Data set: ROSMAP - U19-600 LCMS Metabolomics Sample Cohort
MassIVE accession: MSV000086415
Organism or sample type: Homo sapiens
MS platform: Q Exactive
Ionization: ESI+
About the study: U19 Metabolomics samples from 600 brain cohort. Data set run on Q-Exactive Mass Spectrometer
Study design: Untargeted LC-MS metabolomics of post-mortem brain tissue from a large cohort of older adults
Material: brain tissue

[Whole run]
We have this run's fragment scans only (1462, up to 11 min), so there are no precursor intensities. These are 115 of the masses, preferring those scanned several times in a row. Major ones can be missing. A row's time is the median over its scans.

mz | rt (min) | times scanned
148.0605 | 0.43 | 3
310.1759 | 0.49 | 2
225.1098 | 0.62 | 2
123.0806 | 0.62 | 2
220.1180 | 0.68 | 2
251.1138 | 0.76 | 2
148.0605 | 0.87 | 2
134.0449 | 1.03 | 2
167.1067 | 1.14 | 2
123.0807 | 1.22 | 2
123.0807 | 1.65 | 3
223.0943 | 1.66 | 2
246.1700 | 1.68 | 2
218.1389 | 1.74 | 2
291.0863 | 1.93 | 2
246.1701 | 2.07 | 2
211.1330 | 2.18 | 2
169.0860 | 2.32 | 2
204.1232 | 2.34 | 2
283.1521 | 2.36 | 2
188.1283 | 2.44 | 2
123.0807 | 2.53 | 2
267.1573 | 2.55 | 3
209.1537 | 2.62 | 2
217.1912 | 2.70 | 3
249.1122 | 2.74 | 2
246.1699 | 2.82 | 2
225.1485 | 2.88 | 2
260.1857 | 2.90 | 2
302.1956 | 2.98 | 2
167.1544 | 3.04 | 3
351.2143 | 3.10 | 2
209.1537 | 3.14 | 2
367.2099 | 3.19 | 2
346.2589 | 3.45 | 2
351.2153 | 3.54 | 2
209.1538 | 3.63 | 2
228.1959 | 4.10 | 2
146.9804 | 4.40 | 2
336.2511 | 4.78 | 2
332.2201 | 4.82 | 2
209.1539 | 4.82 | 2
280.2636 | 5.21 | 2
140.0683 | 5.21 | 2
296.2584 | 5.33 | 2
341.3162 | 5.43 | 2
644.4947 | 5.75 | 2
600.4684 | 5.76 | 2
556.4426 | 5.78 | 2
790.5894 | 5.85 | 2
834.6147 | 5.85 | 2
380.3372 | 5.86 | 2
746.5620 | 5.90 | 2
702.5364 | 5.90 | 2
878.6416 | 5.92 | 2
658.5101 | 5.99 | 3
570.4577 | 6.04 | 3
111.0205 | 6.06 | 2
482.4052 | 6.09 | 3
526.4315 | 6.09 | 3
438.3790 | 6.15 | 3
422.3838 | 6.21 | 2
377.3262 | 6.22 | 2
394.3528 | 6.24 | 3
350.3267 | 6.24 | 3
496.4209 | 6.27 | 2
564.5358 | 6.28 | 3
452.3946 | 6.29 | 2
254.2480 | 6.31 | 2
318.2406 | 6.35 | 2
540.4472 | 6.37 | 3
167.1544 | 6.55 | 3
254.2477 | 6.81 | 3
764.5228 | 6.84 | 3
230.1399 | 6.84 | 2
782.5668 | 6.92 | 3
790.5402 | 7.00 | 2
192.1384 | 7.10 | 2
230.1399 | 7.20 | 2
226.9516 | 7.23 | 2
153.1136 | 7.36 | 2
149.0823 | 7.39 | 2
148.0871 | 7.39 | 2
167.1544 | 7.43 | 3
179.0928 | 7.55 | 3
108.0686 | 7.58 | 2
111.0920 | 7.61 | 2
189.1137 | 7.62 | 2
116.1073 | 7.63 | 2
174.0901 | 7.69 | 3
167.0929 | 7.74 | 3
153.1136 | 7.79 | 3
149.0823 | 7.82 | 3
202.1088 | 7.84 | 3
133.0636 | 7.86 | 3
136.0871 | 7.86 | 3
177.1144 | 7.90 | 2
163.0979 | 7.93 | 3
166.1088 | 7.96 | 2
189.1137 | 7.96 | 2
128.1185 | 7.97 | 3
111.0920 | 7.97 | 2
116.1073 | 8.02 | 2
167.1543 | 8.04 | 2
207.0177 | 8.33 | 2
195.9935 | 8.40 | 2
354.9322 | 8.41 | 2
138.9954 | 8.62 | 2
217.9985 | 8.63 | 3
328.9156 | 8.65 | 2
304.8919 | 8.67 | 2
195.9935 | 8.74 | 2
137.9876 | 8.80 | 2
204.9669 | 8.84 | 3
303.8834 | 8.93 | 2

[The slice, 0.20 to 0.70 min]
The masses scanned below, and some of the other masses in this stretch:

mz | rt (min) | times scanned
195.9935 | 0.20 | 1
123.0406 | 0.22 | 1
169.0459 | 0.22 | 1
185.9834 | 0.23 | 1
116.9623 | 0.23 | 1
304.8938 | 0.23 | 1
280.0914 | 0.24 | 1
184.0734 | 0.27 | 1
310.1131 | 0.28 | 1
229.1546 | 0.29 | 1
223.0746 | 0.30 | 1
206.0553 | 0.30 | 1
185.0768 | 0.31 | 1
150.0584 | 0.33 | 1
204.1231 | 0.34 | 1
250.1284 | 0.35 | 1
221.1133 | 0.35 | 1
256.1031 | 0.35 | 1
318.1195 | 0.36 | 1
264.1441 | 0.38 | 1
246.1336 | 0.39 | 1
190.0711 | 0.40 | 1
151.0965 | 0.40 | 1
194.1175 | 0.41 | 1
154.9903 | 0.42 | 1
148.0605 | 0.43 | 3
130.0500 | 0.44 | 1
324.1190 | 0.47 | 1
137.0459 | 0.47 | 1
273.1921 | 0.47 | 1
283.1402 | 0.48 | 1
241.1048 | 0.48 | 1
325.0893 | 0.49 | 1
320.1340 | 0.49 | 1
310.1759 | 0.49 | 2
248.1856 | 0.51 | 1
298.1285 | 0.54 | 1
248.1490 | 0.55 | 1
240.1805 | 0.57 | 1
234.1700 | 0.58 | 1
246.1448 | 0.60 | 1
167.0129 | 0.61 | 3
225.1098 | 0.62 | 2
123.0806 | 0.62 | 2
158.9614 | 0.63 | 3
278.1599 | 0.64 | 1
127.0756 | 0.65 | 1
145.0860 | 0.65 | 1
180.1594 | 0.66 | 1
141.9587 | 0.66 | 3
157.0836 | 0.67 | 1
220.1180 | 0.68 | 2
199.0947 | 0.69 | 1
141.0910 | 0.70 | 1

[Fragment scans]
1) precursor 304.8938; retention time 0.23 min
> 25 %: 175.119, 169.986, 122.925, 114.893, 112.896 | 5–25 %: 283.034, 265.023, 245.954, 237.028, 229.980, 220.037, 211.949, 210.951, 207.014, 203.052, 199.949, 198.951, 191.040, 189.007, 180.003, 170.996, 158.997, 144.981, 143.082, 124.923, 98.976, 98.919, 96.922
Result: Likely inorganic or metal-containing ion. A better scan would help confirm this.

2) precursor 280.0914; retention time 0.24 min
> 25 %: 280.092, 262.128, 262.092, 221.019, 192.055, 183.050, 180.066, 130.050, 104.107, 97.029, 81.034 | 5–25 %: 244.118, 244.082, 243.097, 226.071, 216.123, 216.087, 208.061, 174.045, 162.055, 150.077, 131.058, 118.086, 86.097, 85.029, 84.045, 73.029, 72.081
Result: Tentatively Glycero-3-phosphocholine, C[N+](C)(C)CCOP(=O)([O-])OCC(O)CO (C8H20NO6P, [M+Na]+).
Peak assignments:
  280.092 C8H20NNaO6P+ precursor
  221.019 C5H11NaO6P+ (loss of C3H9N)
  130.050 C5H8NO3+
  118.086 C5H12NO2+ (loss of C3H8NaO4P)
  104.107 C5H14NO+ (loss of C3H6NaO5P)
  97.029 C5H5O2+
  86.097 C5H12N+ (loss of C3H8NaO6P)
  85.029 C4H5O2+
  84.045 C4H6NO+
  81.034 C5H5O+
  73.029 C3H5O2+
  72.081 C4H10N+
Chance of each structure for C8H20NO6P [M+Na]+:
  Glycero-3-phosphocholine, C[N+](C)(C)CCOP(=O)([O-])OCC(O)CO, p=57%
  none of these, p=43%

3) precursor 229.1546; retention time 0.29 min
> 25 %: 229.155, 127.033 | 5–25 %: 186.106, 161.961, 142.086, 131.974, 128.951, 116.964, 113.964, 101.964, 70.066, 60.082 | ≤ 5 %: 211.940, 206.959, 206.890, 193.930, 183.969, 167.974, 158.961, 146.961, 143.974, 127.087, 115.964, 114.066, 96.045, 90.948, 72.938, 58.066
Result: Best ion formula, uncertain: C11H21N2O3+. A better scan would help confirm this.

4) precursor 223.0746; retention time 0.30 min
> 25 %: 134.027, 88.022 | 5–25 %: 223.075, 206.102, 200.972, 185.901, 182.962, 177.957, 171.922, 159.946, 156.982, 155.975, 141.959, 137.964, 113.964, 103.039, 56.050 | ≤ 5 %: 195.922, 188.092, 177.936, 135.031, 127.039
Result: Tentatively Cystathionine, NC(CCSCC(N)C(=O)O)C(=O)O (C7H14N2O4S, [M+H]+).
Peak assignments:
  223.075 C7H15N2O4S+ precursor
  134.027 C4H8NO2S+ (loss of C3H7NO2)
  127.039 C6H7O3+
  113.964 C3NO2S+
  103.039 C4H7O3+ (loss of C3H8N2OS)
  88.022 C3H6NS+ (loss of C4H9NO4)
  56.050 C3H6N+ (loss of C4H9NO4S)
Chance of each structure for C7H14N2O4S [M+H]+:
  Cystathionine, NC(CCSCC(N)C(=O)O)C(=O)O, p=65%
  none of these, p=35%

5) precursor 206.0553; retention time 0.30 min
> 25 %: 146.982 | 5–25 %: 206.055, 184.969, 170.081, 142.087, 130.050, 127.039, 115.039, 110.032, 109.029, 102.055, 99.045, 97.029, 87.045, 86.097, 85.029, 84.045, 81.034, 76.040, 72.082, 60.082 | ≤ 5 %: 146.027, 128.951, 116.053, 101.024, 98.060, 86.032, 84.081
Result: Tentatively Phosphocholine, C[N+](C)(C)CCOP(=O)([O-])O (C5H14NO4P, [M+Na]+).
Peak assignments:
  206.055 C5H14NNaO4P+ precursor
  146.982 C2H5NaO4P+ (loss of C3H9N)
  98.060 C5H8NO+
  86.097 C5H12N+ (loss of H2NaO4P)
  84.081 C5H10N+
  84.045 C4H6NO+
  81.034 C5H5O+
  72.082 C4H10N+ (loss of CH4NaO4P)
  60.082 C3H10N+ (loss of C2H4NaO4P)
Chance of each structure for C5H14NO4P [M+Na]+:
  Phosphocholine, C[N+](C)(C)CCOP(=O)([O-])O, p=57%
  none of these, p=43%

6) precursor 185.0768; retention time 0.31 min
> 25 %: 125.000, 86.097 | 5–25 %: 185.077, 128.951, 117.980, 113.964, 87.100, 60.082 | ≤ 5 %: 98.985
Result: The ion is C5H15NO4P+. What was isolated is the M+1 isotope of that ion.

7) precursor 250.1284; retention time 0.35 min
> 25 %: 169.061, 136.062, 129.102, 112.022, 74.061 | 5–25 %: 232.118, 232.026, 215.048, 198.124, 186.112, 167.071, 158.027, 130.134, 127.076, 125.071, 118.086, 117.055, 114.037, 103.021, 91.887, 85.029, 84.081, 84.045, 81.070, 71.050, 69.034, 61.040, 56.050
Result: Best ion formula, uncertain: C10H20NO6+.
Peak assignments:
  232.118 C10H18NO5+ (loss of H2O)
  186.112 C9H16NO3+ (loss of CH2O2 + H2O)
  167.071 C9H11O3+
  136.062 C4H10NO4+ (loss of C6H10O2)
  127.076 C7H11O2+ (loss of C3H9NO4)
  118.086 C5H12NO2+ (loss of C5H8O4)
  117.055 C5H9O3+ (loss of C5H11NO3)
  85.029 C4H5O2+ (loss of C6H15NO4)
  84.081 C5H10N+ (loss of C5H10O6)
  84.045 C4H6NO+ (loss of C6H14O5)
  81.070 C6H9+ (loss of C4H11NO6)
  74.061 C3H8NO+ (loss of C7H12O5)
  71.050 C4H7O+ (loss of C6H13NO5)
  69.034 C4H5O+ (loss of C6H15NO5)
  56.050 C3H6N+ (loss of C7H14O6)
Chance of each structure for C10H19NO6 [M+H]+:
  Conagenin, CC(O)C(C)C(O)C(=O)NC(C)(CO)C(=O)O, p=16%
  CC(O)C(NC(=O)C(O)C(C)(C)CO)C(=O)O (in silico), p=9%
  none of these, p=75%

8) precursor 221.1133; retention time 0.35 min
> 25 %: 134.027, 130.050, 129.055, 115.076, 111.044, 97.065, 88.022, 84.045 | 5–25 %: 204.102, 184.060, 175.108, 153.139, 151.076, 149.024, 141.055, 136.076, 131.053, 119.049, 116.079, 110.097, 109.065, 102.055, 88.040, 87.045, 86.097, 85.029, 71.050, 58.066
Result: Best ion formula, uncertain: C8H17N2O5+.
Peak assignments:
  175.108 C7H15N2O3+ (loss of CH2O2)
  141.055 C7H9O3+
  130.050 C5H8NO3+ (loss of C3H9NO2)
  129.055 C6H9O3+ (loss of C2H8N2O2)
  115.076 C6H11O2+ (loss of C2H6N2O3)
  111.044 C6H7O2+
  110.097 C7H12N+ (loss of CH5NO5)
  109.065 C7H9O+
  102.055 C4H8NO2+ (loss of C4H9NO3)
  97.065 C6H9O+ (loss of C2H8N2O4)
  88.040 C3H6NO2+ (loss of C5H11NO3)
  87.045 C4H7O2+ (loss of C4H10N2O3)
  86.097 C5H12N+ (loss of C3H5NO5)
  85.029 C4H5O2+ (loss of C4H12N2O3)
  84.045 C4H6NO+ (loss of C4H11NO4)
  71.050 C4H7O+ (loss of C4H10N2O4)
  58.066 C3H8N+ (loss of C5H9NO5)
Chance of each structure for C8H13NO5 [M+NH4]+:
  2-(propanoylamino)pentanedioic acid, CCC(=O)NC(CCC(=O)O)C(=O)O, p=19%
  2-(butanoylamino)butanedioic acid, CCCC(=O)NC(CC(=O)O)C(=O)O, p=5%
  none of these, p=76%

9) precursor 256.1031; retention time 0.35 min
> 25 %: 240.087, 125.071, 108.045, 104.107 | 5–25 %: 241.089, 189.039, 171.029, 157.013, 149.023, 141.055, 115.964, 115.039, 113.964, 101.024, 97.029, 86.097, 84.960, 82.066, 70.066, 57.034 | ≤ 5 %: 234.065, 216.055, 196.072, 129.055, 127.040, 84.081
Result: The ion is C8H18NO8+. A better scan would help confirm this. Some main peaks are unassigned, so the spectrum may be mixed.

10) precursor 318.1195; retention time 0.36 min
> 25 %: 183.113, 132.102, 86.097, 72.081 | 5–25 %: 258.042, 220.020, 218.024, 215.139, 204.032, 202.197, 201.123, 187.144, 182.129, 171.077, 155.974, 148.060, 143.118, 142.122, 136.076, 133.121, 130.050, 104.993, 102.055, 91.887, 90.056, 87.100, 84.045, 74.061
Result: Fragments with one fitting formula: 171.077 C7H11N2O3+, 136.076 C8H10NO+, 132.102 C6H14NO2+, 130.050 C5H8NO3+, 102.055 C4H8NO2+, 90.056 C3H8NO2+, 86.097 C5H12N+, 84.045 C4H6NO+, 74.061 C3H8NO+, 72.081 C4H10N+. Formula: undetermined. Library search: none.

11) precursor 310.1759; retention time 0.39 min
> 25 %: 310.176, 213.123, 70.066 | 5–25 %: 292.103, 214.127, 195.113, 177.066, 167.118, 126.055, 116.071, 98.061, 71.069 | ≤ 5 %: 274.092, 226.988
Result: [M+H]+ of C15H23N3O4; probably Pro-Pro-Pro, O=C(O)C1CCCN1C(=O)C1CCCN1C(=O)C1CCCN1 or a near isomer.
Peak assignments:
  310.176 C15H24N3O4+ precursor
  213.123 C10H17N2O3+ (loss of C5H7NO)
  195.113 C10H15N2O2+ (loss of C5H9NO2)
  177.066 C9H9N2O2+ (loss of C6H15NO2)
  167.118 C9H15N2O+ (loss of C6H9NO3)
  126.055 C6H8NO2+ (loss of C9H16N2O2)
  116.071 C5H10NO2+ (loss of C10H14N2O2)
  98.061 C5H8NO+
  70.066 C4H8N+

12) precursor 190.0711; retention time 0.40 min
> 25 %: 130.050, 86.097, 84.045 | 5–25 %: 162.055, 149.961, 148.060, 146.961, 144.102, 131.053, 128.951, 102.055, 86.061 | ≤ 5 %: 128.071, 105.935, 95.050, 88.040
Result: Tentatively N-acetyl-dl-glutamic acid, CC(=O)NC(CCC(=O)O)C(=O)O (C7H11NO5, [M+H]+).
Peak assignments:
  148.060 C5H10NO4+ (loss of C2H2O)
  130.050 C5H8NO3+ (loss of C2H4O2)
  128.071 C6H10NO2+ (loss of CH2O3)
  102.055 C4H8NO2+ (loss of C3H4O3)
  95.050 C6H7O+ (loss of CH5NO4)
  88.040 C3H6NO2+ (loss of C4H6O3)
  86.061 C4H8NO+ (loss of C3H4O4)
  84.045 C4H6NO+ (loss of C3H6O4)
Chance of each structure for C7H11NO5 [M+H]+:
  N-acetyl-dl-glutamic acid, CC(=O)NC(CCC(=O)O)C(=O)O, p=59%
  none of these, p=41%

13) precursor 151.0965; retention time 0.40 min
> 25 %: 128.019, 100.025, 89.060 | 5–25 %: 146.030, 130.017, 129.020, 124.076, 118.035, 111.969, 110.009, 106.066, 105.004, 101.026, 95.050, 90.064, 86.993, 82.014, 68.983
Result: The ion is C6H15O4+. Some main peaks are unassigned, so the spectrum may be mixed.

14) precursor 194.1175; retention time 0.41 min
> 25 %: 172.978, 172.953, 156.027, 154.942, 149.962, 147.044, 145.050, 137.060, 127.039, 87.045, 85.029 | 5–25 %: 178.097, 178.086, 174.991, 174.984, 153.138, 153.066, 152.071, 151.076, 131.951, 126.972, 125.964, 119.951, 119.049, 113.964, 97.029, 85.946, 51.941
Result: Losses from the precursor: C3H6 to 152.071. Fragments with one fitting formula: 152.071 C8H10NO2+, 151.076 C9H11O2+, 97.029 C5H5O2+, 87.045 C4H7O2+, 85.029 C4H5O2+. Formula: undetermined. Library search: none.

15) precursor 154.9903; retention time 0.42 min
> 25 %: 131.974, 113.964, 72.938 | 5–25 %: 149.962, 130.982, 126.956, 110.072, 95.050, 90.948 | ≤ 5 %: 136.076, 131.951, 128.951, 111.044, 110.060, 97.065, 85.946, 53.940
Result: Likely inorganic or metal-containing ion.

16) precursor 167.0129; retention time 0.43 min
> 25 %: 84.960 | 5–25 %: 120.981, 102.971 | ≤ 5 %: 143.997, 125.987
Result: Likely inorganic or metal-containing ion.

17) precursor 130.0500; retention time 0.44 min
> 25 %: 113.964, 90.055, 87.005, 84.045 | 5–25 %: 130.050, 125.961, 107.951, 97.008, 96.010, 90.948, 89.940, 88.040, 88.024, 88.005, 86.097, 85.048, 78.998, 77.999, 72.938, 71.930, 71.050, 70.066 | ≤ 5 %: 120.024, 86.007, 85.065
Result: The ion is C5H8NO3+. May be an in-source fragment. Some main peaks are unassigned, so the spectrum may be mixed.

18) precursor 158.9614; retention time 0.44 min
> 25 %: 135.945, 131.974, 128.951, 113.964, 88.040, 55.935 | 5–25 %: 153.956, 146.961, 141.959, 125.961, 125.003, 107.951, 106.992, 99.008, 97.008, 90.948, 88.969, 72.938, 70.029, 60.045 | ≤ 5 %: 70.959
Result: Likely salt cluster ion.

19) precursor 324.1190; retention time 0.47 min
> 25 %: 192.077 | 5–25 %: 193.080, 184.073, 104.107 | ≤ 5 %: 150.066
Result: Ion C14H18N3O6+, likely [M+H]+ of C14H17N3O6; structure open. A better scan would help confirm this.
Peak assignments:
  192.077 C9H10N3O2+ (loss of C5H8O4)
  150.066 C7H8N3O+ (loss of C7H10O5)
Chance of each structure for C14H17N3O6 [M+H]+:
  C#CCCC(=O)Nc1ccn(C2OC(CO)C(O)C2O)c(=O)n1 (in silico), p=15%
  none of these, p=85%

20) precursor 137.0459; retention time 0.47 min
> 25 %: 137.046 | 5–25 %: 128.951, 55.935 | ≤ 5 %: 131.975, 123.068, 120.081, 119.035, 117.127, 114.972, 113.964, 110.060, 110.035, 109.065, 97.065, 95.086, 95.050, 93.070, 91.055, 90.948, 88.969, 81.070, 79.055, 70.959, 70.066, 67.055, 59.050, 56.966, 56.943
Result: Best ion formula, uncertain: C5H5N4O+. A better scan would help confirm this.

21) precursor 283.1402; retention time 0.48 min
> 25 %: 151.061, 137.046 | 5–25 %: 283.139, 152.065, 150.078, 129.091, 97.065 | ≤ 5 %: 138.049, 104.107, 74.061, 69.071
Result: Ion C12H19N4O4+, likely [M+H]+ of C12H18N4O4; structure open. A better scan would help confirm this.
Peak assignments:
  283.139 C12H19N4O4+ precursor
  151.061 C6H7N4O+ (loss of C6H12O3)
  150.078 C5H12NO4+ (loss of C7H7N3)
  137.046 C5H5N4O+ (loss of C7H14O3)
  129.091 C7H13O2+ (loss of C5H6N4O2)
  104.107 C5H14NO+ (loss of C7H5N3O3)
  97.065 C6H9O+ (loss of C6H10N4O3)
  74.061 C3H8NO+
  69.071 C5H9+
Chance of each structure for C12H18N4O4 [M+H]+:
  N=C(N)NCCCC(C(=O)O)n1c(C=O)ccc1CO (in silico), p=12%
  NC(N)=NCCCC(N=Cc1ccc(CO)o1)C(=O)O, p=8%
  none of these, p=80%

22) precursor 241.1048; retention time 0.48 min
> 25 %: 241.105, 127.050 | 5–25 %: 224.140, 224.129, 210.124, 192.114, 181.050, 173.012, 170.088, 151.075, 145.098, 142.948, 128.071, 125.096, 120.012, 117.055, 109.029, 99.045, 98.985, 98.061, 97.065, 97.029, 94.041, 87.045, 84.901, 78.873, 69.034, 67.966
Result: Fragments with one fitting formula: 145.098 C6H13N2O2+, 125.096 C8H13O+, 117.055 C5H9O3+, 99.045 C5H7O2+, 98.061 C5H8NO+, 97.065 C6H9O+, 94.041 C4H4N3+, 87.045 C4H7O2+. Formula: undetermined. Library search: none.

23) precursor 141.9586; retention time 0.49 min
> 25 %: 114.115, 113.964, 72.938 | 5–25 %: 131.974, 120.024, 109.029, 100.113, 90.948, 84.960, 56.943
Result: Likely inorganic or metal-containing ion.

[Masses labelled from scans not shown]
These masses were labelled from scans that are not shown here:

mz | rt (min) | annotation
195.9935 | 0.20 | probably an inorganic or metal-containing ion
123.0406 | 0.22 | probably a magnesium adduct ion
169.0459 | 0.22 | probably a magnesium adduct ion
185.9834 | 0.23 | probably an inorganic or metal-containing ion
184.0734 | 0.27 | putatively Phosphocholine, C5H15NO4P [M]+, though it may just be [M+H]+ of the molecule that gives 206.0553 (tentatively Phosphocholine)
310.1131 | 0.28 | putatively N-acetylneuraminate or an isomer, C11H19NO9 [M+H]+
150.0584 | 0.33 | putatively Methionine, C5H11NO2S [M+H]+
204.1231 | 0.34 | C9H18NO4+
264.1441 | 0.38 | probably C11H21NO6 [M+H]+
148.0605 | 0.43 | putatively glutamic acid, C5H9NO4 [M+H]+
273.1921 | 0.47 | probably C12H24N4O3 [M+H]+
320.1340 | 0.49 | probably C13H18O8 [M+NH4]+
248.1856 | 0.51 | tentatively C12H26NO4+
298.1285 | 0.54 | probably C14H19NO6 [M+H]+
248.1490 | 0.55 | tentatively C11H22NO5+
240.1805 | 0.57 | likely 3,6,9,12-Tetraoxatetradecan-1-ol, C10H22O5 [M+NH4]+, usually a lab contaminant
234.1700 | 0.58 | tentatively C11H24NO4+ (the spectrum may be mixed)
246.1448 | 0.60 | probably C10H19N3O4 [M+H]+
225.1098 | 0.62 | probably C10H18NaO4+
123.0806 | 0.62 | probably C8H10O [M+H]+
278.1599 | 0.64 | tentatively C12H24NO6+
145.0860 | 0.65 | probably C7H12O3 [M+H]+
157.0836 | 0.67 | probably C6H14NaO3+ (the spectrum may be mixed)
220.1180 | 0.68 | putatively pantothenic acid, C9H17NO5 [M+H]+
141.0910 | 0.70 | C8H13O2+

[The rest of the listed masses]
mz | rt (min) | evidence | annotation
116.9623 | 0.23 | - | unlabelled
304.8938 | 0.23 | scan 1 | probably an inorganic or metal-containing ion
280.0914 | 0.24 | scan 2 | tentatively Glycero-3-phosphocholine, C8H20NO6P [M+Na]+
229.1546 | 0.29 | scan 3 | tentatively C11H21N2O3+
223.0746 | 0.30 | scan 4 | tentatively Cystathionine, C7H14N2O4S [M+H]+
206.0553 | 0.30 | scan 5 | tentatively Phosphocholine, C5H14NO4P [M+Na]+
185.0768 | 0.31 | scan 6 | perhaps an isotope peak of C5H15NO4P+
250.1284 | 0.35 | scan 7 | tentatively C10H20NO6+
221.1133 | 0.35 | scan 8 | tentatively C8H17N2O5+
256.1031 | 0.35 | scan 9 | probably C8H18NO8+ (the spectrum may be mixed)
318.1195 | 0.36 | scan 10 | unlabelled
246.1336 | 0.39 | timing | probably [M+H-H2O]+ of the molecule that gives 264.1441 (C11H21NO6)
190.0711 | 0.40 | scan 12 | tentatively N-acetyl-dl-glutamic acid, C7H11NO5 [M+H]+
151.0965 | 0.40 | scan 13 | probably C6H15O4+ (the spectrum may be mixed)
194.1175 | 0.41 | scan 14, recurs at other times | unlabelled (perhaps background, or a peak's tail)
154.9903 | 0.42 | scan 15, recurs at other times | probably an inorganic or metal-containing ion (perhaps background, or a peak's tail)
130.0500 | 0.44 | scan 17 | probably C5H8NO3+ (the spectrum may be mixed)
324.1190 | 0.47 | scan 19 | probably C14H17N3O6 [M+H]+
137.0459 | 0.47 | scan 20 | tentatively C5H5N4O+
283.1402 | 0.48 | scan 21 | probably C12H18N4O4 [M+H]+
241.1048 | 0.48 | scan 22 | unlabelled
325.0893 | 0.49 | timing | probably [M+Na]+ of the molecule that gives 320.1340 (C13H18O8)
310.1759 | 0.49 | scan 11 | likely Pro-Pro-Pro or an isomer, C15H23N3O4 [M+H]+
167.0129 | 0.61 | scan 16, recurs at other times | probably an inorganic or metal-containing ion (perhaps background, or a peak's tail)
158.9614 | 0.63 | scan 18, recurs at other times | probably a salt cluster ion (perhaps background, or a peak's tail)
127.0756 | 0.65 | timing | probably [M+H-H2O]+ of the molecule that gives 145.0860 (C7H12O3)
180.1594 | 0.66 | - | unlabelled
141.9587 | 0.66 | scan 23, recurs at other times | probably an inorganic or metal-containing ion (perhaps background, or a peak's tail)
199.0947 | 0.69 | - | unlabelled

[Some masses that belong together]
- At 0.38 min, 2 masses probably come from one molecule, C11H21NO6: 264.1441 [M+H]+ and 246.1336 [M+H-H2O]+.
- At 0.49 min, 2 masses probably come from one molecule, C13H18O8: 320.1340 [M+NH4]+ and 325.0893 [M+Na]+.
- At 0.65 min, 2 masses probably come from one molecule, C7H12O3: 145.0860 [M+H]+ and 127.0756 [M+H-H2O]+.